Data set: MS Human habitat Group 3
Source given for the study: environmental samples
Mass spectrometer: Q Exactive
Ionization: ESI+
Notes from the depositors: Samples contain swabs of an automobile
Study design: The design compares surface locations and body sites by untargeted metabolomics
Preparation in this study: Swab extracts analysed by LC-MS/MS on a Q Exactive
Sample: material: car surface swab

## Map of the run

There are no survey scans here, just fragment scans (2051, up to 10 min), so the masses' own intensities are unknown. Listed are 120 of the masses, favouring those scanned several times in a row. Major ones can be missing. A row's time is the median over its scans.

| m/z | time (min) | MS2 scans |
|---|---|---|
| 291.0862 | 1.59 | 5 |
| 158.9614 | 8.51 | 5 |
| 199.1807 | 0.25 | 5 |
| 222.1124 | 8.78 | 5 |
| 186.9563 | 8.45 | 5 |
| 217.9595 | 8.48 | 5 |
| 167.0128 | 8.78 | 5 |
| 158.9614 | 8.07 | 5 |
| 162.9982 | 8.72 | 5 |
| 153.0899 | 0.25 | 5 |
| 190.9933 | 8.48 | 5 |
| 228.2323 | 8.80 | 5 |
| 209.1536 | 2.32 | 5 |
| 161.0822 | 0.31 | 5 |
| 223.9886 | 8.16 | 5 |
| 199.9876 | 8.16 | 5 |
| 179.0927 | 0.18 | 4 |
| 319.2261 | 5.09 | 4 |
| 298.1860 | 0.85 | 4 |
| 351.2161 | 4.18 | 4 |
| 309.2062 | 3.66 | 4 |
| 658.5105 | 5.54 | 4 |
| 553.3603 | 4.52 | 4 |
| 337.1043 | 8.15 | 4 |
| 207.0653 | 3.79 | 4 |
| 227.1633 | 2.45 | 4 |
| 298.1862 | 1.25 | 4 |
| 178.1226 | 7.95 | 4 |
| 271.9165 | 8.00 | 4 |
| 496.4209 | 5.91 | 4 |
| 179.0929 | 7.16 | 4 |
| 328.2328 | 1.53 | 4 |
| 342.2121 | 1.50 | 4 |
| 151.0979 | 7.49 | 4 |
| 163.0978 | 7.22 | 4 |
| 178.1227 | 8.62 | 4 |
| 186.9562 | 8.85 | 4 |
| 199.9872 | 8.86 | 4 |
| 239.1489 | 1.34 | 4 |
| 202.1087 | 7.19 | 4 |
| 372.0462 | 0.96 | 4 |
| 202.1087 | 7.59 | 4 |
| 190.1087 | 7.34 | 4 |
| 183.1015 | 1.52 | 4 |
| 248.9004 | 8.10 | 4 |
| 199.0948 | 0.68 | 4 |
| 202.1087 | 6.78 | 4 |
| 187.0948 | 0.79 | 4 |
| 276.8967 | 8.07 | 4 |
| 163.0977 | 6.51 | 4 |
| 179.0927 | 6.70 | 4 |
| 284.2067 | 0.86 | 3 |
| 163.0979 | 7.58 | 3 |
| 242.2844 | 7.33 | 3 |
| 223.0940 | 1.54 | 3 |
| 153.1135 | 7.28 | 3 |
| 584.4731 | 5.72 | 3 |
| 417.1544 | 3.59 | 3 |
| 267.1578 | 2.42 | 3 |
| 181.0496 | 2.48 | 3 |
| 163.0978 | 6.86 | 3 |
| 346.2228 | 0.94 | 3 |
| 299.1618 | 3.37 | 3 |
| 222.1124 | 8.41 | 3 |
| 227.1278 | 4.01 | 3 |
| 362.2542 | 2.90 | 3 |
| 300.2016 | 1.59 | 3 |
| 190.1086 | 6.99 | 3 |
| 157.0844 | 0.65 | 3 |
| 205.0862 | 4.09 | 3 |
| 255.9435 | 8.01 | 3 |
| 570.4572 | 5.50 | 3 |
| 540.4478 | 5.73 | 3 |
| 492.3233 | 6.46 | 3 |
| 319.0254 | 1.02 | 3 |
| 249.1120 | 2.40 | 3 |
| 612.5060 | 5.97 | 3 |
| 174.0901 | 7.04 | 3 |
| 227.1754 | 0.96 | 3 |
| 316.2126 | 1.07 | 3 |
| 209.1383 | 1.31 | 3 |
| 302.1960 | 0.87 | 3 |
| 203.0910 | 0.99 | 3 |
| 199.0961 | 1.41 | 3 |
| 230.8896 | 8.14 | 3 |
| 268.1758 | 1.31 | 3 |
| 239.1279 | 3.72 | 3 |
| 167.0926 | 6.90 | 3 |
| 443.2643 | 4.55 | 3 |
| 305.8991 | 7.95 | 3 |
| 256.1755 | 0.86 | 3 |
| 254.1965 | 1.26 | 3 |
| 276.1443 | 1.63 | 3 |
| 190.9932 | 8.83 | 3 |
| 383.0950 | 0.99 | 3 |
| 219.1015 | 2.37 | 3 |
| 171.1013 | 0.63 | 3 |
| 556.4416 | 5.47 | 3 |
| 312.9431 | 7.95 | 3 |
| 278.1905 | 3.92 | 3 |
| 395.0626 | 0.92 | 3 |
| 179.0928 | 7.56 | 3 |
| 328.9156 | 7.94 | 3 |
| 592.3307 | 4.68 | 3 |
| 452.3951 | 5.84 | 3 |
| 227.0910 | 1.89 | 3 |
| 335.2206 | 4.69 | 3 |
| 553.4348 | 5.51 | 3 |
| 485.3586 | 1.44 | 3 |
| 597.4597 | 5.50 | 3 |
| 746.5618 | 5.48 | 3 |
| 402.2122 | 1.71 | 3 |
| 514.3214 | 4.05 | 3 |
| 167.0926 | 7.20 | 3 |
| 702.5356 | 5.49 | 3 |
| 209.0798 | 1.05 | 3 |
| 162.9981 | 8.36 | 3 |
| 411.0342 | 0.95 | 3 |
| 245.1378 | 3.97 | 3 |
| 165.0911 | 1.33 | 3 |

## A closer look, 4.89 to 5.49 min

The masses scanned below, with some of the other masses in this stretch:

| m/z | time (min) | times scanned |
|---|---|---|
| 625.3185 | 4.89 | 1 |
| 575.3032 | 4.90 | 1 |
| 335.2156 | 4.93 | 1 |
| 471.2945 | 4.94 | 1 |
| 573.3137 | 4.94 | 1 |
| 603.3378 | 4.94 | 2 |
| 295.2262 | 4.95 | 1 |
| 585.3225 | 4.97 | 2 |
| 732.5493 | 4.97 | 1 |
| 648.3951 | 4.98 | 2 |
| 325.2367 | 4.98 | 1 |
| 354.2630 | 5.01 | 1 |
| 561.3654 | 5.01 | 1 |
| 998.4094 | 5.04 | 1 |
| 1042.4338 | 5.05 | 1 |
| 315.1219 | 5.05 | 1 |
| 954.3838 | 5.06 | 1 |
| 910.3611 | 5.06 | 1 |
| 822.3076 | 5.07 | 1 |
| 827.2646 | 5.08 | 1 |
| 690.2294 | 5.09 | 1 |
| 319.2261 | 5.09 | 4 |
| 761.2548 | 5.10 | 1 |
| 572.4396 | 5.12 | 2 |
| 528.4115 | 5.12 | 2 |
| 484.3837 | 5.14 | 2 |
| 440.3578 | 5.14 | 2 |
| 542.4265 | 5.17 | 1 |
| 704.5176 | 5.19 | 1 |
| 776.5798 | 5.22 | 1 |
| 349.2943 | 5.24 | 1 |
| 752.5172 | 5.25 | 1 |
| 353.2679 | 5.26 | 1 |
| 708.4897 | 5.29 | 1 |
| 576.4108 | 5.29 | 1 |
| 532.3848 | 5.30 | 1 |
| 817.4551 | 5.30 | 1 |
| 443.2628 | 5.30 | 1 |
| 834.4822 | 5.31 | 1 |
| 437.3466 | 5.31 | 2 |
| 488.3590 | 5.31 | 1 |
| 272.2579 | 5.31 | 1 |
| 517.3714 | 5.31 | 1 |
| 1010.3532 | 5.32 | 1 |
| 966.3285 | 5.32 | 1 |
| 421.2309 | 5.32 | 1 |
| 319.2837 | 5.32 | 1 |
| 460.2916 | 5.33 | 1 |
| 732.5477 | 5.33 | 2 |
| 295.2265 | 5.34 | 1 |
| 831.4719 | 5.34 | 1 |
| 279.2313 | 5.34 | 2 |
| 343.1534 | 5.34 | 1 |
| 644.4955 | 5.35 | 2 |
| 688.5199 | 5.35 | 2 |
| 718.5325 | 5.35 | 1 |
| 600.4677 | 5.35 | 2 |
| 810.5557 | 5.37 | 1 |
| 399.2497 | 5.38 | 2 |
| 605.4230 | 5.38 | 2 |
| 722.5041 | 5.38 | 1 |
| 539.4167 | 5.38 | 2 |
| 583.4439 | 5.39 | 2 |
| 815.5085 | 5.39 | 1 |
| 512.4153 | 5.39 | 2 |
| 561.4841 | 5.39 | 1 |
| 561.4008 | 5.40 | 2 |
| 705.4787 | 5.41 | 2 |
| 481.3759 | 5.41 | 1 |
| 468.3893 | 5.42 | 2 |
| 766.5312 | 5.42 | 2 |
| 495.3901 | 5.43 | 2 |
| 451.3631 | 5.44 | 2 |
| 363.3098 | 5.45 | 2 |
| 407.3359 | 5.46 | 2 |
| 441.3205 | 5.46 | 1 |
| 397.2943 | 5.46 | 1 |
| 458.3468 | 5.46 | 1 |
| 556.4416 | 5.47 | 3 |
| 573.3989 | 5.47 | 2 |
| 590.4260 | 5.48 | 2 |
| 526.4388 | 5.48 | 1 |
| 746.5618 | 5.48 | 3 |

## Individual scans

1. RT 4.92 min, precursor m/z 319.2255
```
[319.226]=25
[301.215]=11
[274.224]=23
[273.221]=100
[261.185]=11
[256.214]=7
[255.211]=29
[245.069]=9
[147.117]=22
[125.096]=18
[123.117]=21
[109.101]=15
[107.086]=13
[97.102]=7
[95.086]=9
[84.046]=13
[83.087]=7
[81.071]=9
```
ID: Likely formula C20H30O3 ([M+H]+, ion C20H31O3+). Class: Prenol lipids.
Ranked candidates:
  Isosteviol, CC12CCC3C(CCC4C(C)(C(=O)O)CCCC34C)(CC1=O)C2 as [M+H]+ 0.22
  Steviol, C=C1CC23CCC4C(C)(C(=O)O)CCCC4(C)C2CCC1(O)C3 as [M+H]+ 0.15
  C=C1CCC2C(C)(C(=O)O)CCCC2(C)C1CCC(=CCO)CO as [M+H-H2O]+ 0.04
  none of these 0.59
Peaks:
  m/z 319.226 C20H31O3+ (precursor)
  m/z 273.221 C19H29O+ (CH2O2 lost)
  m/z 261.185 C17H25O2+ (C3H6O lost)
  m/z 255.211 C19H27+ (CH2O2 + H2O lost)
  m/z 147.117 C11H15+ (C9H16O3 lost)
  m/z 125.096 C8H13O+ (C12H18O2 lost)
  m/z 123.117 C9H15+ (C11H16O3 lost)
  m/z 109.101 C8H13+
  m/z 107.086 C8H11+
  m/z 97.102 C7H13+
  m/z 95.086 C7H11+

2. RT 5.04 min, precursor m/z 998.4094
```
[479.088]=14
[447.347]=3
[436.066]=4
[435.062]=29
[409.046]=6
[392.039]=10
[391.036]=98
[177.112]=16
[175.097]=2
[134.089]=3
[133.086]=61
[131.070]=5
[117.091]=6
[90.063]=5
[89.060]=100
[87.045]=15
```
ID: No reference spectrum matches. Formula: undetermined. Small ions: 89.060 C4H9O2+, 87.045 C4H7O2+.

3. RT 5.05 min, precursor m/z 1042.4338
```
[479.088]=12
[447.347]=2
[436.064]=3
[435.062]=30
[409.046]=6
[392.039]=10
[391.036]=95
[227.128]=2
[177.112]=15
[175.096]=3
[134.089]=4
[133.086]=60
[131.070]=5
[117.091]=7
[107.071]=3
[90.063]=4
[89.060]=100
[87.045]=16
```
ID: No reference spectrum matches. Formula: undetermined. Small ions: 117.091 C6H13O2+, 89.060 C4H9O2+, 87.045 C4H7O2+.

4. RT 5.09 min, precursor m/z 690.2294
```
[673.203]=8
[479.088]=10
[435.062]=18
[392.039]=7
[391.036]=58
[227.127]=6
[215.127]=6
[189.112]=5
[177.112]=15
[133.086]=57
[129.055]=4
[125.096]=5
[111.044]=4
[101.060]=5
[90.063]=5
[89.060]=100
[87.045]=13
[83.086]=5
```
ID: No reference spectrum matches. Formula: undetermined. Small ions: 89.060 C4H9O2+, 87.045 C4H7O2+.

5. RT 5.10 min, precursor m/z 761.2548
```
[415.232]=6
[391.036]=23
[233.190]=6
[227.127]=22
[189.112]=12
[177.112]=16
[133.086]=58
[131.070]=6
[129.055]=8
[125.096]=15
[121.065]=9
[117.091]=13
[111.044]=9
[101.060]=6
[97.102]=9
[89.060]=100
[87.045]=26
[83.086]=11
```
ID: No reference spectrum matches. Formula: undetermined. Small ions: 111.044 C6H7O2+, 101.060 C5H9O2+, 97.102 C7H13+, 89.060 C4H9O2+, 87.045 C4H7O2+, 83.086 C6H11+.

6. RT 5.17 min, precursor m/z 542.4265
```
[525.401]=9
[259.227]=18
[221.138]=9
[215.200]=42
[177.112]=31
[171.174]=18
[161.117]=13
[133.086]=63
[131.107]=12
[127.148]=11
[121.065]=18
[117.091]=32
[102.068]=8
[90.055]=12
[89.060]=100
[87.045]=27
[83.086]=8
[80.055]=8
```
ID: Tentative composition C27H60NO9+.
Ranked candidates for C27H56O9 [M+NH4]+:
  CCCCCCCCCCCOCCOCCOCCOCCOCCOCCOCCOCCO 0.19
  CCCCCCCCCCCCOCOCCOCCOCCOCCOCCOCCOCCO 0.05
  none of these 0.76
Peaks:
  m/z 525.401 C27H57O9+ (NH3 lost)
  m/z 259.227 C15H31O3+
  m/z 221.138 C10H21O5+
  m/z 215.200 C13H27O2+
  m/z 171.174 C11H23O+
  m/z 161.117 C8H17O3+
  m/z 131.107 C7H15O2+
  m/z 127.148 C9H19+
  m/z 121.065 C8H9O+
  m/z 117.091 C6H13O2+
  m/z 89.060 C4H9O2+
  m/z 87.045 C4H7O2+
  m/z 83.086 C6H11+

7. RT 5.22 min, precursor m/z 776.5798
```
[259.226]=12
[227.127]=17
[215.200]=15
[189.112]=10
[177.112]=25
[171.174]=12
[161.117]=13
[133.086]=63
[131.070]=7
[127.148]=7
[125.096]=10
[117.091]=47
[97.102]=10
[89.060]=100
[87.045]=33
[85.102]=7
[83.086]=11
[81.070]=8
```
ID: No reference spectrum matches. Formula: undetermined. Small ions: 127.148 C9H19+, 97.102 C7H13+, 89.060 C4H9O2+, 87.045 C4H7O2+, 85.102 C6H13+, 83.086 C6H11+, 81.070 C6H9+.

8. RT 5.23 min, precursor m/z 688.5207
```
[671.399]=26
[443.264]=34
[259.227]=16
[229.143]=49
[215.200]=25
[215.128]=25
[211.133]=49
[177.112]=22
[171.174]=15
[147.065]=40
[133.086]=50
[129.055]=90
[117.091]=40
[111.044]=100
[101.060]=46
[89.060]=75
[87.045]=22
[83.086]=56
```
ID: Tentative composition C34H74NO12+.
Ranked candidates for C34H70O12 [M+NH4]+:
  CCCCCCCCCCCCOCCOCCOCCOCCOCCOCCOCCOCCOCCOCCOCCO 0.13
  CCCCCCCCCOCCOCCOCCOCCOCCOCCOCCOCCOCCOCCOCCOCCC 0.06
  CCCCCCOCCOCCOCCOCCOCCOCCOCCOCCOCCOCCOCCOCCCCCC 0.03
  none of these 0.78
Peaks:
  m/z 259.227 C15H31O3+
  m/z 229.143 C12H21O4+
  m/z 215.200 C13H27O2+
  m/z 215.128 C11H19O4+
  m/z 211.133 C12H19O3+
  m/z 171.174 C11H23O+
  m/z 147.065 C6H11O4+
  m/z 129.055 C6H9O3+
  m/z 117.091 C6H13O2+
  m/z 111.044 C6H7O2+
  m/z 101.060 C5H9O2+
  m/z 89.060 C4H9O2+
  m/z 87.045 C4H7O2+
  m/z 83.086 C6H11+

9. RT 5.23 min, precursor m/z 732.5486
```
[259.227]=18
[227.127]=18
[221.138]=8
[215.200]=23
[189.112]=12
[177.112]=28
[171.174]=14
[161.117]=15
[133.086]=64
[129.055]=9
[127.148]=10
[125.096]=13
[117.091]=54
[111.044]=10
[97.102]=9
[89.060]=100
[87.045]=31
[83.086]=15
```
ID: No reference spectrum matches. Formula: undetermined. Small ions: 127.148 C9H19+, 97.102 C7H13+, 89.060 C4H9O2+, 87.045 C4H7O2+, 83.086 C6H11+.

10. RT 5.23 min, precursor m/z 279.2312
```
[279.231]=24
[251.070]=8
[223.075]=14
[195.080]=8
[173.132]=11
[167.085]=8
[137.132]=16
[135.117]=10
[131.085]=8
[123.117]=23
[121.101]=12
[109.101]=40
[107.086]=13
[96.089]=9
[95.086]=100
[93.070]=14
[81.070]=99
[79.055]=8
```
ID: Likely the lipid FA 18:3 (C18H30O2, [M+H]+).
Peaks:
  m/z 279.231 C18H31O2+ (precursor)
  m/z 137.132 C10H17+ (C8H14O2 lost)
  m/z 135.117 C10H15+ (C8H16O2 lost)
  m/z 131.085 C10H11+
  m/z 123.117 C9H15+ (C9H16O2 lost)
  m/z 121.101 C9H13+ (C9H18O2 lost)
  m/z 109.101 C8H13+ (C10H18O2 lost)
  m/z 107.086 C8H11+ (C10H20O2 lost)
  m/z 95.086 C7H11+ (C11H20O2 lost)
  m/z 93.070 C7H9+ (C11H22O2 lost)
  m/z 81.070 C6H9+ (C12H22O2 lost)
  m/z 79.055 C6H7+

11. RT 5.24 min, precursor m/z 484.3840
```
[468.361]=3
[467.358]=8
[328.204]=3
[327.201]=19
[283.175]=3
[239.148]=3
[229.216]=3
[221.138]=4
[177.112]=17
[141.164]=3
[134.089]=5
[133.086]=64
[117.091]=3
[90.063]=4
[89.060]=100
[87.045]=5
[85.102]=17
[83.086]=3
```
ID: [M+NH4]+ of C24H50O8; a weak lead is CCCCCCCCCCOCCOCCOCCOCCOCCOCCOCCO or something close to it. Class: Organooxygen compounds.
Peaks:
  m/z 467.358 C24H51O8+ (NH3 lost)
  m/z 327.201 C14H31O8+ (C10H23N lost)
  m/z 89.060 C4H9O2+
  m/z 87.045 C4H7O2+
  m/z 85.102 C6H13+

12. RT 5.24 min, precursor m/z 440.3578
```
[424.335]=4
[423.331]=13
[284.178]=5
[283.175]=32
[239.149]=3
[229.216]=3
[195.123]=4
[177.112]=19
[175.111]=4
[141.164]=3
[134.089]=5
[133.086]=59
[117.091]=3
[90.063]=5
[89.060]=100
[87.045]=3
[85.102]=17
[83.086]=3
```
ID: Likely formula C22H46O7 ([M+NH4]+, ion C22H50NO7+). Class: Organooxygen compounds.
Ranked candidates for C22H46O7 [M+NH4]+:
  CCCCCCCCCCOCCOCCOCCOCCOCCOCCO 0.45
  CC(C)CCCCCCCOCCOCCOCCOCCOCCOCCO 0.06
  none of these 0.49
Peaks:
  m/z 423.331 C22H47O7+ (NH3 lost)
  m/z 283.175 C12H27O7+ (C10H23N lost)
  m/z 175.111 C12H15O+
  m/z 89.060 C4H9O2+
  m/z 85.102 C6H13+

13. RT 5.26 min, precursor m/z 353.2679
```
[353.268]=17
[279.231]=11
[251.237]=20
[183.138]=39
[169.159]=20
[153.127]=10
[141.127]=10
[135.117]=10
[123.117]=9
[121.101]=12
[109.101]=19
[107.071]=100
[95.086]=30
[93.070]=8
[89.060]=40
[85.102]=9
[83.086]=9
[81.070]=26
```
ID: The ion is C21H37O4+.
Peaks:
  m/z 353.268 C21H37O4+ (precursor)
  m/z 279.231 C18H31O2+ (C3H6O2 lost)
  m/z 251.237 C17H31O+ (C4H6O3 lost)
  m/z 183.138 C11H19O2+ (C10H18O2 lost)
  m/z 169.159 C11H21O+ (C10H16O3 lost)
  m/z 153.127 C10H17O+
  m/z 141.127 C9H17O+
  m/z 135.117 C10H15+
  m/z 123.117 C9H15+
  m/z 121.101 C9H13+
  m/z 109.101 C8H13+
  m/z 107.071 C4H11O3+
  m/z 95.086 C7H11+
  m/z 93.070 C7H9+
  m/z 85.102 C6H13+
  m/z 83.086 C6H11+
  m/z 81.070 C6H9+

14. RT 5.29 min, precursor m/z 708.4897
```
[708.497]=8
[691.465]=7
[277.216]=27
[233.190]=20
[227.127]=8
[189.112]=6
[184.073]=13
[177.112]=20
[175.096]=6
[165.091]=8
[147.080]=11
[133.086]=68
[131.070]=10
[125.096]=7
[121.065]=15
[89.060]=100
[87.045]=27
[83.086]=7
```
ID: [M+NH4]+ of C36H66O12; best candidate, uncertain: Octoxynol-11, CC(C)(C)CC(C)(C)c1ccc(OCCOCCOCCOCCOCCOCCOCCOCCOCCOCCOCCO)cc1.
Ranked candidates for C36H66O12 [M+NH4]+:
  Octoxynol-11, CC(C)(C)CC(C)(C)c1ccc(OCCOCCOCCOCCOCCOCCOCCOCCOCCOCCOCCO)cc1 0.56
  CCCCCCCCc1ccc(OCCOCCOCCOCCOCCOCCOCCOCCOCCOCCOCCO)cc1 0.08
  none of these 0.36
Peaks:
  m/z 708.497 C36H70NO12+ (precursor)
  m/z 691.465 C36H67O12+ (NH3 lost)
  m/z 277.216 C18H29O2+
  m/z 233.190 C16H25O+
  m/z 227.127 C12H19O4+
  m/z 189.112 C9H17O4+
  m/z 175.096 C8H15O4+
  m/z 165.091 C10H13O2+
  m/z 147.080 C10H11O+
  m/z 131.070 C6H11O3+
  m/z 125.096 C8H13O+
  m/z 121.065 C8H9O+
  m/z 89.060 C4H9O2+
  m/z 87.045 C4H7O2+
  m/z 83.086 C6H11+

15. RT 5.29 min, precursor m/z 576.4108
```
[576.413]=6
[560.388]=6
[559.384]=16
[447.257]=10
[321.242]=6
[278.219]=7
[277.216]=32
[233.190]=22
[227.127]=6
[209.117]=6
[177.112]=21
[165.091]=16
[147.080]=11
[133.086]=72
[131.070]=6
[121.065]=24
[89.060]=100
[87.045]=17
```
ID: [M+NH4]+ of C30H54O9; best candidate, uncertain: Anapoe-X-114, CC(C)(C)CC(C)(C)c1ccc(OCCOCCOCCOCCOCCOCCOCCOCCO)cc1.
Ranked candidates for C30H54O9 [M+NH4]+:
  Anapoe-X-114, CC(C)(C)CC(C)(C)c1ccc(OCCOCCOCCOCCOCCOCCOCCOCCO)cc1 0.51
  CCCCCCCCc1ccc(OCCOCCOCCOCCOCCOCCOCCOCCO)cc1 0.11
  none of these 0.38
Peaks:
  m/z 576.413 C30H58NO9+ (precursor)
  m/z 559.384 C30H55O9+ (NH3 lost)
  m/z 447.257 C22H39O9+ (C8H19N lost)
  m/z 277.216 C18H29O2+
  m/z 233.190 C16H25O+
  m/z 227.127 C12H19O4+
  m/z 209.117 C12H17O3+
  m/z 165.091 C10H13O2+
  m/z 147.080 C10H11O+
  m/z 131.070 C6H11O3+
  m/z 121.065 C8H9O+
  m/z 89.060 C4H9O2+
  m/z 87.045 C4H7O2+

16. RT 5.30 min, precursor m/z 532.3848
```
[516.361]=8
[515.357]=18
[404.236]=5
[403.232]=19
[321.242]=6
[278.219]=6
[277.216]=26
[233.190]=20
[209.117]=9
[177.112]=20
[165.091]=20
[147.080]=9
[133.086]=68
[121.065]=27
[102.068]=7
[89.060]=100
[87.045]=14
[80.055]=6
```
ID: Likely CC(C)(C)CC(C)(C)c1ccc(OCCOCCOCCOCCOCCOCCOCCO)cc1 (C28H50O8, [M+NH4]+). Class: Benzene and substituted derivatives.
Ranked candidates for C28H50O8 [M+NH4]+:
  CC(C)(C)CC(C)(C)c1ccc(OCCOCCOCCOCCOCCOCCOCCO)cc1 0.74
  none of these 0.26
Peaks:
  m/z 515.357 C28H51O8+ (NH3 lost)
  m/z 403.232 C20H35O8+ (piece *c1ccc(OCCOCCOCCOCCOCCOCCOCCO)cc1)
  m/z 277.216 C18H29O2+ (piece *CCOCCOc1ccc(C(C)(C)CC(C)(C)C)cc1)
  m/z 233.190 C16H25O+ (piece *CCOc1ccc(C(C)(C)CC(C)(C)C)cc1)
  m/z 209.117 C12H17O3+
  m/z 165.091 C10H13O2+
  m/z 147.080 C10H11O+
  m/z 121.065 C8H9O+
  m/z 87.045 C4H7O2+

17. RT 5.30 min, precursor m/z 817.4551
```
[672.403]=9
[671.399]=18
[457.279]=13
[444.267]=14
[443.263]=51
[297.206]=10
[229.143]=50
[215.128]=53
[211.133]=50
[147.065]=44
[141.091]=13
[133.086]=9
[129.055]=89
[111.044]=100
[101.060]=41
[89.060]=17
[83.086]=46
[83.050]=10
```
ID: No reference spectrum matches. Formula: undetermined. Neutral losses: C6H10O4 to 671.399. Small ions: 111.044 C6H7O2+, 101.060 C5H9O2+, 89.060 C4H9O2+, 83.086 C6H11+, 83.050 C5H7O+.

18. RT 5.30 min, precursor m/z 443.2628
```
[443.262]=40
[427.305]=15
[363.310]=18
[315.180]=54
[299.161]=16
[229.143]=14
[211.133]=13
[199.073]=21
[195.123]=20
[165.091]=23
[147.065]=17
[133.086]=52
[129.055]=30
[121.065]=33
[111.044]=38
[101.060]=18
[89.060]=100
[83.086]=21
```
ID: Likely formula C23H38O8 ([M+H]+, ion C23H39O8+). This scan alone may not settle the call.
Ranked candidates for C23H38O8 [M+H]+:
  CC1(C)COC(=O)CCCCC(=O)OCCCCCCOC(=O)CCCCC(=O)OC1 0.13
  CC1(C)CCOC(=O)CCCCC(=O)OCC(C)(C)COC(=O)CCCCC(=O)OC1 (in silico) 0.09
  none of these 0.78
Peaks:
  m/z 443.262 C23H39O8+ (precursor)
  m/z 315.180 C16H27O6+ (C7H12O2 lost)
  m/z 229.143 C12H21O4+
  m/z 211.133 C12H19O3+
  m/z 195.123 C8H19O5+
  m/z 165.091 C10H13O2+
  m/z 147.065 C6H11O4+
  m/z 129.055 C6H9O3+
  m/z 121.065 C8H9O+
  m/z 111.044 C6H7O2+
  m/z 101.060 C5H9O2+
  m/z 89.060 C4H9O2+
  m/z 83.086 C6H11+

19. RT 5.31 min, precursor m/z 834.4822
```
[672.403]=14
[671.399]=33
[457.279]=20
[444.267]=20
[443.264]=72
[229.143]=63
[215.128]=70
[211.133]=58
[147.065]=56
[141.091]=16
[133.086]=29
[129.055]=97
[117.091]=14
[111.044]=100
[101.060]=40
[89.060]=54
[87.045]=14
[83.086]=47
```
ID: Tentative composition C41H72NO16+.
Peaks:
  m/z 671.399 C35H59O12+ (C6H13NO4 lost)
  m/z 457.279 C24H41O8+
  m/z 443.264 C23H39O8+
  m/z 229.143 C12H21O4+
  m/z 215.128 C11H19O4+
  m/z 211.133 C12H19O3+
  m/z 147.065 C6H11O4+
  m/z 141.091 C8H13O2+
  m/z 129.055 C6H9O3+
  m/z 117.091 C6H13O2+
  m/z 111.044 C6H7O2+
  m/z 101.060 C5H9O2+
  m/z 89.060 C4H9O2+
  m/z 87.045 C4H7O2+
  m/z 83.086 C6H11+

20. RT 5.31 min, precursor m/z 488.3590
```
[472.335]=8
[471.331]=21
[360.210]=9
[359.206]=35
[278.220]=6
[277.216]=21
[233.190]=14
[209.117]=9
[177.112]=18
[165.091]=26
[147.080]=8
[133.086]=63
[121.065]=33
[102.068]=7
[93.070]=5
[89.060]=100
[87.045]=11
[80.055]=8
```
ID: Likely CC(C)(C)CC(C)(C)c1ccc(OCCOCCOCCOCCOCCOCCO)cc1 (C26H46O7, [M+NH4]+). Class: Benzene and substituted derivatives.
Ranked candidates for C26H46O7 [M+NH4]+:
  CC(C)(C)CC(C)(C)c1ccc(OCCOCCOCCOCCOCCOCCO)cc1 0.76
  none of these 0.24
Peaks:
  m/z 471.331 C26H47O7+ (NH3 lost)
  m/z 359.206 C18H31O7+ (piece *c1ccc(OCCOCCOCCOCCOCCOCCO)cc1)
  m/z 233.190 C16H25O+ (piece *CCOc1ccc(C(C)(C)CC(C)(C)C)cc1)
  m/z 209.117 C12H17O3+
  m/z 165.091 C10H13O2+
  m/z 147.080 C10H11O+
  m/z 121.065 C8H9O+
  m/z 93.070 C7H9+
  m/z 87.045 C4H7O2+

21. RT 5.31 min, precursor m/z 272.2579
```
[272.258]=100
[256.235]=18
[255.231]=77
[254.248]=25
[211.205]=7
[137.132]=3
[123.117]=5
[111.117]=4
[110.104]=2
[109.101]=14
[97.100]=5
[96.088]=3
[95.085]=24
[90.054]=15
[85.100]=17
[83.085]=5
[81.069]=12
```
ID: [M+H]+ of C16H33NO2; a weak lead is Myristoyl Ethanolamide, CCCCCCCCCCCCCC(=O)NCCO or something close to it. Class: Organonitrogen compounds.
Peaks:
  m/z 272.258 C16H34NO2+ (precursor)
  m/z 255.231 C16H31O2+ (NH3 lost)
  m/z 254.248 C16H32NO+ (H2O lost)
  m/z 211.205 C14H27O+ (C2H7NO lost)
  m/z 123.117 C9H15+
  m/z 111.117 C8H15+ (C8H19NO2 lost)
  m/z 109.101 C8H13+
  m/z 90.054 C3H8NO2+ (C13H26 lost)
  m/z 85.100 C6H13+ (C10H21NO2 lost)
  m/z 83.085 C6H11+ (C10H23NO2 lost)
  m/z 81.069 C6H9+

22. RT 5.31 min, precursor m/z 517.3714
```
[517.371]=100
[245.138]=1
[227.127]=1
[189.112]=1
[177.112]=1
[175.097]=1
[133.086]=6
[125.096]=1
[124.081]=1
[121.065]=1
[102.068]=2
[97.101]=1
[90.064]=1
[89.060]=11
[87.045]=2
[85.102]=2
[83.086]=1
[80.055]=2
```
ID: Likely formula C26H54O8 ([M+Na]+, ion C26H54NaO8+). Class: Organooxygen compounds. This ion alone may not settle the call.
Peaks:
  m/z 517.371 C26H54NaO8+ (precursor)
  m/z 245.138 C12H21O5+
  m/z 227.127 C12H19O4+
  m/z 189.112 C9H17O4+
  m/z 175.097 C8H15O4+
  m/z 125.096 C8H13O+
  m/z 121.065 C8H9O+
  m/z 97.101 C7H13+
  m/z 89.060 C4H9O2+
  m/z 87.045 C4H7O2+
  m/z 85.102 C6H13+
  m/z 83.086 C6H11+

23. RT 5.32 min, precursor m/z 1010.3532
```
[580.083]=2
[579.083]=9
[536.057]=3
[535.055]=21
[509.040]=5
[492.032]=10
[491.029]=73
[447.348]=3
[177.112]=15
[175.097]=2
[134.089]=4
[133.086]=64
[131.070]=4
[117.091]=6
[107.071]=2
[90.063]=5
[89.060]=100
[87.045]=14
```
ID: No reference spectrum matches. Formula: undetermined. Small ions: 89.060 C4H9O2+, 87.045 C4H7O2+.

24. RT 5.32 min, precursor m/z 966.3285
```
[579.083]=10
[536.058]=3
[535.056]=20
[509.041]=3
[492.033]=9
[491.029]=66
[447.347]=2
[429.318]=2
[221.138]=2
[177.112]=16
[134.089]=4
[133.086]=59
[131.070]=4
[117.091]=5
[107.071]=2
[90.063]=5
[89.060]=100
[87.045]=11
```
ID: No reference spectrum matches. Formula: undetermined. Small ions: 89.060 C4H9O2+, 87.045 C4H7O2+.

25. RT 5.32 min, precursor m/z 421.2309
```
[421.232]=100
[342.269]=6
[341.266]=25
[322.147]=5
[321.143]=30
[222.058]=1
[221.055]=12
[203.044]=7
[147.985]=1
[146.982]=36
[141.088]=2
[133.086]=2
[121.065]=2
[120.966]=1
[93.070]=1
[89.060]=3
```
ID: Formula C18H39O7P, ion [M+Na]+. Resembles Tri(butoxyethyl)phosphate (O(CCOCCCC)P(=O)(OCCOCCCC)OCCOCCCC) but not peak for peak; possibly an isomer. Belongs to Organic acids and derivatives > Organic phosphoric acids and derivatives.
Peaks:
  m/z 421.232 C18H39NaO7P+ (precursor)
  m/z 321.143 C12H27NaO6P+ (C6H12O lost)
  m/z 221.055 C6H15NaO5P+
  m/z 203.044 C6H13NaO4P+
  m/z 146.982 C2H5NaO4P+
  m/z 141.088 C6H14NaO2+

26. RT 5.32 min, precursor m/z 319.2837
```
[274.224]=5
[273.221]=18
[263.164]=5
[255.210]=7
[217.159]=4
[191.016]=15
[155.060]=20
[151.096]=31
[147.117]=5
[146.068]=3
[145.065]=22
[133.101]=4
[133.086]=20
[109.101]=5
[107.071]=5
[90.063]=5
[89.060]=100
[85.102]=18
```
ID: [M+H]+ of C18H38O4; probably Triethylene Glycol Monododecyl Ether, CCCCCCCCCCCCOCCOCCOCCO or a near isomer. Class: Organooxygen compounds.
Peaks:
  m/z 151.096 C6H15O4+ (C12H24 lost)
  m/z 147.117 C11H15+
  m/z 109.101 C8H13+
  m/z 107.071 C4H11O3+
  m/z 85.102 C6H13+

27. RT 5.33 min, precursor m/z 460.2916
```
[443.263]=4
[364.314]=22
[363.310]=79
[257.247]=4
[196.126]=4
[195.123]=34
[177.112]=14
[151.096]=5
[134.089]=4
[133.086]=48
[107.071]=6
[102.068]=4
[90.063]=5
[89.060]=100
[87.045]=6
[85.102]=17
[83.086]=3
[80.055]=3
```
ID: [M+NH4]+ of C20H42O8S; probably CCCCCCCCCCCCOCCOCCOCCOCCOS(=O)(=O)O or a near isomer. Class: Organic sulfuric acids and derivatives.
Peaks:
  m/z 363.310 C20H43O5+ (H3NO3S lost)
  m/z 195.123 C8H19O5+
  m/z 151.096 C6H15O4+
  m/z 107.071 C4H11O3+
  m/z 89.060 C4H9O2+
  m/z 87.045 C4H7O2+
  m/z 85.102 C6H13+

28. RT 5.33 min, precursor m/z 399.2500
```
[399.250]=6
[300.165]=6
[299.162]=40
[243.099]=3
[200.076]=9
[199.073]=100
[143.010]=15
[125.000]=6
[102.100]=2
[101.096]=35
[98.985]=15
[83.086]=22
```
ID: Elutes with scan 25, and together they fit one molecule, C18H39O7P, as [M+Na]+ there and [M+H]+ here. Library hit: Tri(butoxyethyl)phosphate; C18H39O7P; [M+H]+; O(CCOCCCC)P(=O)(OCCOCCCC)OCCOCCCC. Compound class: Organic acids and derivatives > Organic phosphoric acids and derivatives.
Peaks:
  m/z 399.250 C18H40O7P+ (precursor)
  m/z 299.162 C12H28O6P+ (piece *OP(=O)(OCCOCCCC)OCCOCCCC)
  m/z 243.099 C8H20O6P+ (C10H20O lost)
  m/z 199.073 C6H16O5P+
  m/z 143.010 C2H8O5P+
  m/z 125.000 C2H6O4P+
  m/z 101.096 C6H13O+ (piece *CCOCCCC)
  m/z 98.985 H4O4P+
  m/z 83.086 C6H11+

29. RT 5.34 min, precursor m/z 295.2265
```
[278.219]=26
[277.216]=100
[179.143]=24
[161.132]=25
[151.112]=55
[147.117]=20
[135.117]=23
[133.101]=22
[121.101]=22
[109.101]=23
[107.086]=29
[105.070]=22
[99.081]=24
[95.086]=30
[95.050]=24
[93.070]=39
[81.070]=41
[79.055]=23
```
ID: Tentatively the lipid FA 18:3;O (C18H30O3, [M+H]+).
Peaks:
  m/z 277.216 C18H29O2+ (H2O lost)
  m/z 179.143 C12H19O+ (C6H12O2 lost)
  m/z 161.132 C12H17+ (C6H14O3 lost)
  m/z 151.112 C10H15O+ (C8H16O2 lost)
  m/z 147.117 C11H15+ (C7H16O3 lost)
  m/z 135.117 C10H15+ (C8H16O3 lost)
  m/z 121.101 C9H13+ (C9H18O3 lost)
  m/z 109.101 C8H13+ (C10H18O3 lost)
  m/z 107.086 C8H11+ (C10H20O3 lost)
  m/z 105.070 C8H9+ (C10H22O3 lost)
  m/z 99.081 C6H11O+ (C12H20O2 lost)
  m/z 95.086 C7H11+
  m/z 95.050 C6H7O+
  m/z 93.070 C7H9+
  m/z 81.070 C6H9+
  m/z 79.055 C6H7+

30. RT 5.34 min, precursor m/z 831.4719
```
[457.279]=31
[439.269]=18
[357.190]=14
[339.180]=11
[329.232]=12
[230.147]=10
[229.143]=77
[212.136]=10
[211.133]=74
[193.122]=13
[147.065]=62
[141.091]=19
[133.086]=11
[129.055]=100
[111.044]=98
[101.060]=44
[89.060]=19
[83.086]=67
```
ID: Likely formula C42H70O16 ([M+H]+, ion C42H71O16+).
Peaks:
  m/z 457.279 C24H41O8+
  m/z 439.269 C24H39O7+
  m/z 357.190 C18H29O7+
  m/z 339.180 C18H27O6+
  m/z 329.232 C18H33O5+
  m/z 229.143 C12H21O4+
  m/z 211.133 C12H19O3+
  m/z 193.122 C12H17O2+
  m/z 147.065 C6H11O4+
  m/z 141.091 C8H13O2+
  m/z 129.055 C6H9O3+
  m/z 111.044 C6H7O2+
  m/z 101.060 C5H9O2+
  m/z 89.060 C4H9O2+
  m/z 83.086 C6H11+

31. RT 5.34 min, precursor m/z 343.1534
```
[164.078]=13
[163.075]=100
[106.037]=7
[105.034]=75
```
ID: [M+H]+ of C20H22O5; best candidate, uncertain: Di(propylene glycol) dibenzoate, CC(COCC(C)OC(=O)c1ccccc1)OC(=O)c1ccccc1. Class: Benzene and substituted derivatives.
Ranked candidates for C20H22O5 [M+H]+:
  Di(propylene glycol) dibenzoate, CC(COCC(C)OC(=O)c1ccccc1)OC(=O)c1ccccc1 0.61
  2-(2-benzoyloxypropoxy)propyl benzoate, CC(COC(=O)c1ccccc1)OCC(C)OC(=O)c1ccccc1 0.11
  3-(3-benzoyloxypropoxy)propyl benzoate, O=C(OCCCOCCCOC(=O)c1ccccc1)c1ccccc1 0.10
  2-(1-benzoyloxypropan-2-yloxy)propyl benzoate, CC(COC(=O)c1ccccc1)OC(C)COC(=O)c1ccccc1 0.09
  none of these 0.09
Peaks:
  m/z 163.075 C10H11O2+ (C10H12O3 lost)
  m/z 105.034 C7H5O+

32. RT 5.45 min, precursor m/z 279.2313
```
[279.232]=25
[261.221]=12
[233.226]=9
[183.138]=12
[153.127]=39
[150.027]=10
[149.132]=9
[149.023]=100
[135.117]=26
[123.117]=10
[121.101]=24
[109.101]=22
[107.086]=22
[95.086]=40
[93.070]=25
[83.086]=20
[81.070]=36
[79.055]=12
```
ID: The ion is C18H31O2+. Class: Fatty Acyls.
Peaks:
  m/z 279.232 C18H31O2+ (precursor)
  m/z 261.221 C18H29O+ (H2O lost)
  m/z 233.226 C17H29+ (CH2O2 lost)
  m/z 183.138 C11H19O2+ (C7H12 lost)
  m/z 153.127 C10H17O+ (C8H14O lost)
  m/z 149.132 C11H17+ (C7H14O2 lost)
  m/z 135.117 C10H15+ (C8H16O2 lost)
  m/z 123.117 C9H15+ (C9H16O2 lost)
  m/z 121.101 C9H13+ (C9H18O2 lost)
  m/z 109.101 C8H13+ (C10H18O2 lost)
  m/z 107.086 C8H11+ (C10H20O2 lost)
  m/z 95.086 C7H11+ (C11H20O2 lost)
  m/z 93.070 C7H9+ (C11H22O2 lost)
  m/z 83.086 C6H11+ (C12H20O2 lost)
  m/z 81.070 C6H9+ (C12H22O2 lost)
  m/z 79.055 C6H7+

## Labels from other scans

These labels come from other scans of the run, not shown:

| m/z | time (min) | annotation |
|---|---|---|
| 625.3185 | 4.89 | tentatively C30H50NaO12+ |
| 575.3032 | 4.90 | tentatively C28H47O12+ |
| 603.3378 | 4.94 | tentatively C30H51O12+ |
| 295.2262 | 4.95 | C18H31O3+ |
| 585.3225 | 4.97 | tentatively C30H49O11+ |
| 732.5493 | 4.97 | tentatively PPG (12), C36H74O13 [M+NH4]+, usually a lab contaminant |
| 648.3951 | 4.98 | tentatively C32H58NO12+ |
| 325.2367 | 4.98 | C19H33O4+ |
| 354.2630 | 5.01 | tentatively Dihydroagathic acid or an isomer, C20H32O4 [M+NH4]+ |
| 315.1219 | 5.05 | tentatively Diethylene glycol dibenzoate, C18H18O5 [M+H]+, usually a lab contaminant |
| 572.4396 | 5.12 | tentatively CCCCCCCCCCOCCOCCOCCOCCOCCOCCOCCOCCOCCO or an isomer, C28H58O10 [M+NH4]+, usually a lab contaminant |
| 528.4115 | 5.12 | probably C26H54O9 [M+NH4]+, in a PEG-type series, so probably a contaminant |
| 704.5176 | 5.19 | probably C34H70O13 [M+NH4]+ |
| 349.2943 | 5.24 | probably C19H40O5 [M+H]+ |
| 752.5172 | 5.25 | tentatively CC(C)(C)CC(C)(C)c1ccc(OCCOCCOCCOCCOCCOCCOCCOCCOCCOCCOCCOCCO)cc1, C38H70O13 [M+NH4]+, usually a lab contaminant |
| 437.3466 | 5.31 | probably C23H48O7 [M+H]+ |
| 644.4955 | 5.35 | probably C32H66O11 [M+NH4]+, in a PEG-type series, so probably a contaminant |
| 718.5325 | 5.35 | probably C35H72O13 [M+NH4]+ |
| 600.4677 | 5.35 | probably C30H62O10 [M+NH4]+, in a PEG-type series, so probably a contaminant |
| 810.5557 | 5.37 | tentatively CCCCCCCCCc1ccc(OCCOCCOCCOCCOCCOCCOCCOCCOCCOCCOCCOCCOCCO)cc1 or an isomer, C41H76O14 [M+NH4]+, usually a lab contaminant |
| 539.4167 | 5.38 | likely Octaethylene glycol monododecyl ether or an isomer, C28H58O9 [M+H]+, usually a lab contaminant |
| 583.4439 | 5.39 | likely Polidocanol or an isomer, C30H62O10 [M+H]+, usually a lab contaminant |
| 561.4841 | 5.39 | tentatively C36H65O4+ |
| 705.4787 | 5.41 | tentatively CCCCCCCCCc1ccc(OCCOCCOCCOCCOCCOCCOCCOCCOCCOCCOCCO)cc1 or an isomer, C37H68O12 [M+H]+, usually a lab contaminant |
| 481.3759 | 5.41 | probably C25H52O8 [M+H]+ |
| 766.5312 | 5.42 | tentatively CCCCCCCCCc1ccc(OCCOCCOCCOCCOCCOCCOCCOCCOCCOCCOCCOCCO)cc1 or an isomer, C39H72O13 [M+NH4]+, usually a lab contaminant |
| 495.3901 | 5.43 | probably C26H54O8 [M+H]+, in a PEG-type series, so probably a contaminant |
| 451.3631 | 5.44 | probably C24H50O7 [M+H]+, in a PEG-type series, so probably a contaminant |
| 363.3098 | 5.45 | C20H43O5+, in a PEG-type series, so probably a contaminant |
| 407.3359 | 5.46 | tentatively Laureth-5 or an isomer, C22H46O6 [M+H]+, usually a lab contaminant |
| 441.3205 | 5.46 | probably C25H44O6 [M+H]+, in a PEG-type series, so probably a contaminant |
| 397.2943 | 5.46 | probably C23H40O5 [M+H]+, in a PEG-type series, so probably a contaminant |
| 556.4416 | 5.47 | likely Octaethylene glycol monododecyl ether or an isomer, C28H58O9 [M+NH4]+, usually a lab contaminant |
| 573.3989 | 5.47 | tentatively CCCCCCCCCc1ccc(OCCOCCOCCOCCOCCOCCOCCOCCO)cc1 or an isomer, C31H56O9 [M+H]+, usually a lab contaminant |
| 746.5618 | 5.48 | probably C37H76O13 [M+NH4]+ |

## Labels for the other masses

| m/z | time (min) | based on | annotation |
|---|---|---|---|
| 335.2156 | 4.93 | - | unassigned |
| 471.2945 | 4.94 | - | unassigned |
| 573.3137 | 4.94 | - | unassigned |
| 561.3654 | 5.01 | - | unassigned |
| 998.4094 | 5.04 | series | probably an ethoxylated polymer, one of a series with steps of C2H4O |
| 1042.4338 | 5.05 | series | probably an ethoxylated polymer, one of a series with steps of C2H4O |
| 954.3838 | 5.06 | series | probably an ethoxylated polymer, one of a series with steps of C2H4O |
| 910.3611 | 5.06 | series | probably an ethoxylated polymer, one of a series with steps of C2H4O |
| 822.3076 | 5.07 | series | probably an ethoxylated polymer, one of a series with steps of C2H4O |
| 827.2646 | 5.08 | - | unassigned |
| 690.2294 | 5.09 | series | probably an ethoxylated polymer, one of a series with steps of C2H4O |
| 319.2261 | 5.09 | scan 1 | probably C20H30O3 [M+H]+ |
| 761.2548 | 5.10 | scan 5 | unassigned |
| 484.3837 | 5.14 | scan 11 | tentatively CCCCCCCCCCOCCOCCOCCOCCOCCOCCOCCO or an isomer, C24H50O8 [M+NH4]+, usually a lab contaminant |
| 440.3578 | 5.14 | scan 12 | probably C22H46O7 [M+NH4]+, in a PEG-type series, so probably a contaminant |
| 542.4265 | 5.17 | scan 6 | tentatively C27H60NO9+ |
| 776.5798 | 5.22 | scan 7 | unassigned |
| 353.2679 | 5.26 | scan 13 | C21H37O4+, in a PEG-type series, so probably a contaminant |
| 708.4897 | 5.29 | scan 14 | tentatively Octoxynol-11, C36H66O12 [M+NH4]+, usually a lab contaminant |
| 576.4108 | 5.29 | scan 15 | tentatively Anapoe-X-114, C30H54O9 [M+NH4]+, usually a lab contaminant |
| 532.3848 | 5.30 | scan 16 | likely CC(C)(C)CC(C)(C)c1ccc(OCCOCCOCCOCCOCCOCCOCCO)cc1, C28H50O8 [M+NH4]+, usually a lab contaminant |
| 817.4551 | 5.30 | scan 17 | unassigned |
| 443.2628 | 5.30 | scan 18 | probably C23H38O8 [M+H]+ |
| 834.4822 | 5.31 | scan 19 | tentatively C41H72NO16+ |
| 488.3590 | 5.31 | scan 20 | likely CC(C)(C)CC(C)(C)c1ccc(OCCOCCOCCOCCOCCOCCO)cc1, C26H46O7 [M+NH4]+, usually a lab contaminant |
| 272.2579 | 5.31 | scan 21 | tentatively Myristoyl Ethanolamide or an isomer, C16H33NO2 [M+H]+ |
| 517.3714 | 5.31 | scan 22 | probably C26H54O8 [M+Na]+ |
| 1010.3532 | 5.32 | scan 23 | unassigned |
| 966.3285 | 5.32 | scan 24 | unassigned |
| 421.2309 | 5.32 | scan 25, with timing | probably [M+Na]+ of the molecule that gives 399.2497 (putatively Tri(butoxyethyl)phosphate), usually a lab contaminant |
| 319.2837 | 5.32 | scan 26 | likely Triethylene Glycol Monododecyl Ether or an isomer, C18H38O4 [M+H]+, usually a lab contaminant |
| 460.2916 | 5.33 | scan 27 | likely CCCCCCCCCCCCOCCOCCOCCOCCOS(=O)(=O)O or an isomer, C20H42O8S [M+NH4]+, usually a lab contaminant |
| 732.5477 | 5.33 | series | probably an ethoxylated polymer, one of a series with steps of C2H4O |
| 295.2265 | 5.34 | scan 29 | tentatively FA 18:3;O, C18H30O3 [M+H]+ |
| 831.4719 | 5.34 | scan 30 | probably C42H70O16 [M+H]+ |
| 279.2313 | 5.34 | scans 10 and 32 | likely FA 18:3, C18H30O2 [M+H]+ |
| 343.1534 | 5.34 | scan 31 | tentatively Di(propylene glycol) dibenzoate, C20H22O5 [M+H]+, usually a lab contaminant |
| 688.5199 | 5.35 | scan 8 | tentatively C34H74NO12+, in a PEG-type series, so probably a contaminant |
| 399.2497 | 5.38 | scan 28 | putatively Tri(butoxyethyl)phosphate, C18H39O7P [M+H]+, usually a lab contaminant |
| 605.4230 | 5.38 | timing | probably [M+Na]+ of the molecule that gives 600.4677 (C30H62O10), in a PEG-type series, so probably a contaminant |
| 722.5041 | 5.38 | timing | probably [M+NH4]+ of the molecule that gives 705.4787 (C37H68O12), usually a lab contaminant |
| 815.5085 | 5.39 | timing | probably [M+Na]+ of the molecule that gives 810.5557 (C41H76O14), usually a lab contaminant |
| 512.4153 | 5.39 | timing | probably [M+NH4]+ of the molecule that gives 517.3714 (C26H54O8) |
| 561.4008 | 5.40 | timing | probably [M+Na]+ of the molecule that gives 539.4167 (likely Octaethylene glycol monododecyl ether or an isomer), usually a lab contaminant |
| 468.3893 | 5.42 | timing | probably [M+NH4]+ of the molecule that gives 451.3631 (C24H50O7), in a PEG-type series, so probably a contaminant |
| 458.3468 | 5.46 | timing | probably [M+NH4]+ of the molecule that gives 441.3205 (C25H44O6), in a PEG-type series, so probably a contaminant |
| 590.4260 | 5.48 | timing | probably [M+NH4]+ of the molecule that gives 573.3989 (tentatively CCCCCCCCCc1ccc(OCCOCCOCCOCCOCCOCCOCCOCCO)cc1 or an isomer), usually a lab contaminant |
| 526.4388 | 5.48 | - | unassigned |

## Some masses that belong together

- At 5.31 min, 2 masses probably come from one molecule, C26H54O8: 517.3714 [M+Na]+ and 512.4153 [M+NH4]+.
- At 5.35 min, 2 masses probably come from one molecule, C30H62O10, in a PEG-type series, so probably a contaminant: 600.4677 [M+NH4]+ and 605.4230 [M+Na]+.
- At 5.37 min, 2 masses probably come from one molecule, tentatively CCCCCCCCCc1ccc(OCCOCCOCCOCCOCCOCCOCCOCCOCCOCCOCCOCCOCCO)cc1 or an isomer (C41H76O14), usually a lab contaminant: 810.5557 [M+NH4]+ and 815.5085 [M+Na]+.
- At 5.38 min, 2 masses probably come from one molecule, putatively Tri(butoxyethyl)phosphate (C18H39O7P), usually a lab contaminant: 399.2497 [M+H]+ and 421.2309 [M+Na]+.
- At 5.38 min, 2 masses probably come from one molecule, likely Octaethylene glycol monododecyl ether or an isomer (C28H58O9), usually a lab contaminant: 539.4167 [M+H]+ and 561.4008 [M+Na]+.
- At 5.41 min, 2 masses probably come from one molecule, tentatively CCCCCCCCCc1ccc(OCCOCCOCCOCCOCCOCCOCCOCCOCCOCCOCCO)cc1 or an isomer (C37H68O12), usually a lab contaminant: 705.4787 [M+H]+ and 722.5041 [M+NH4]+.
- At 5.44 min, 2 masses probably come from one molecule, C24H50O7, in a PEG-type series, so probably a contaminant: 451.3631 [M+H]+ and 468.3893 [M+NH4]+.
- At 5.46 min, 2 masses probably come from one molecule, C25H44O6, in a PEG-type series, so probably a contaminant: 441.3205 [M+H]+ and 458.3468 [M+NH4]+.
- At 5.47 min, 2 masses probably come from one molecule, tentatively CCCCCCCCCc1ccc(OCCOCCOCCOCCOCCOCCOCCOCCO)cc1 or an isomer (C31H56O9), usually a lab contaminant: 573.3989 [M+H]+ and 590.4260 [M+NH4]+.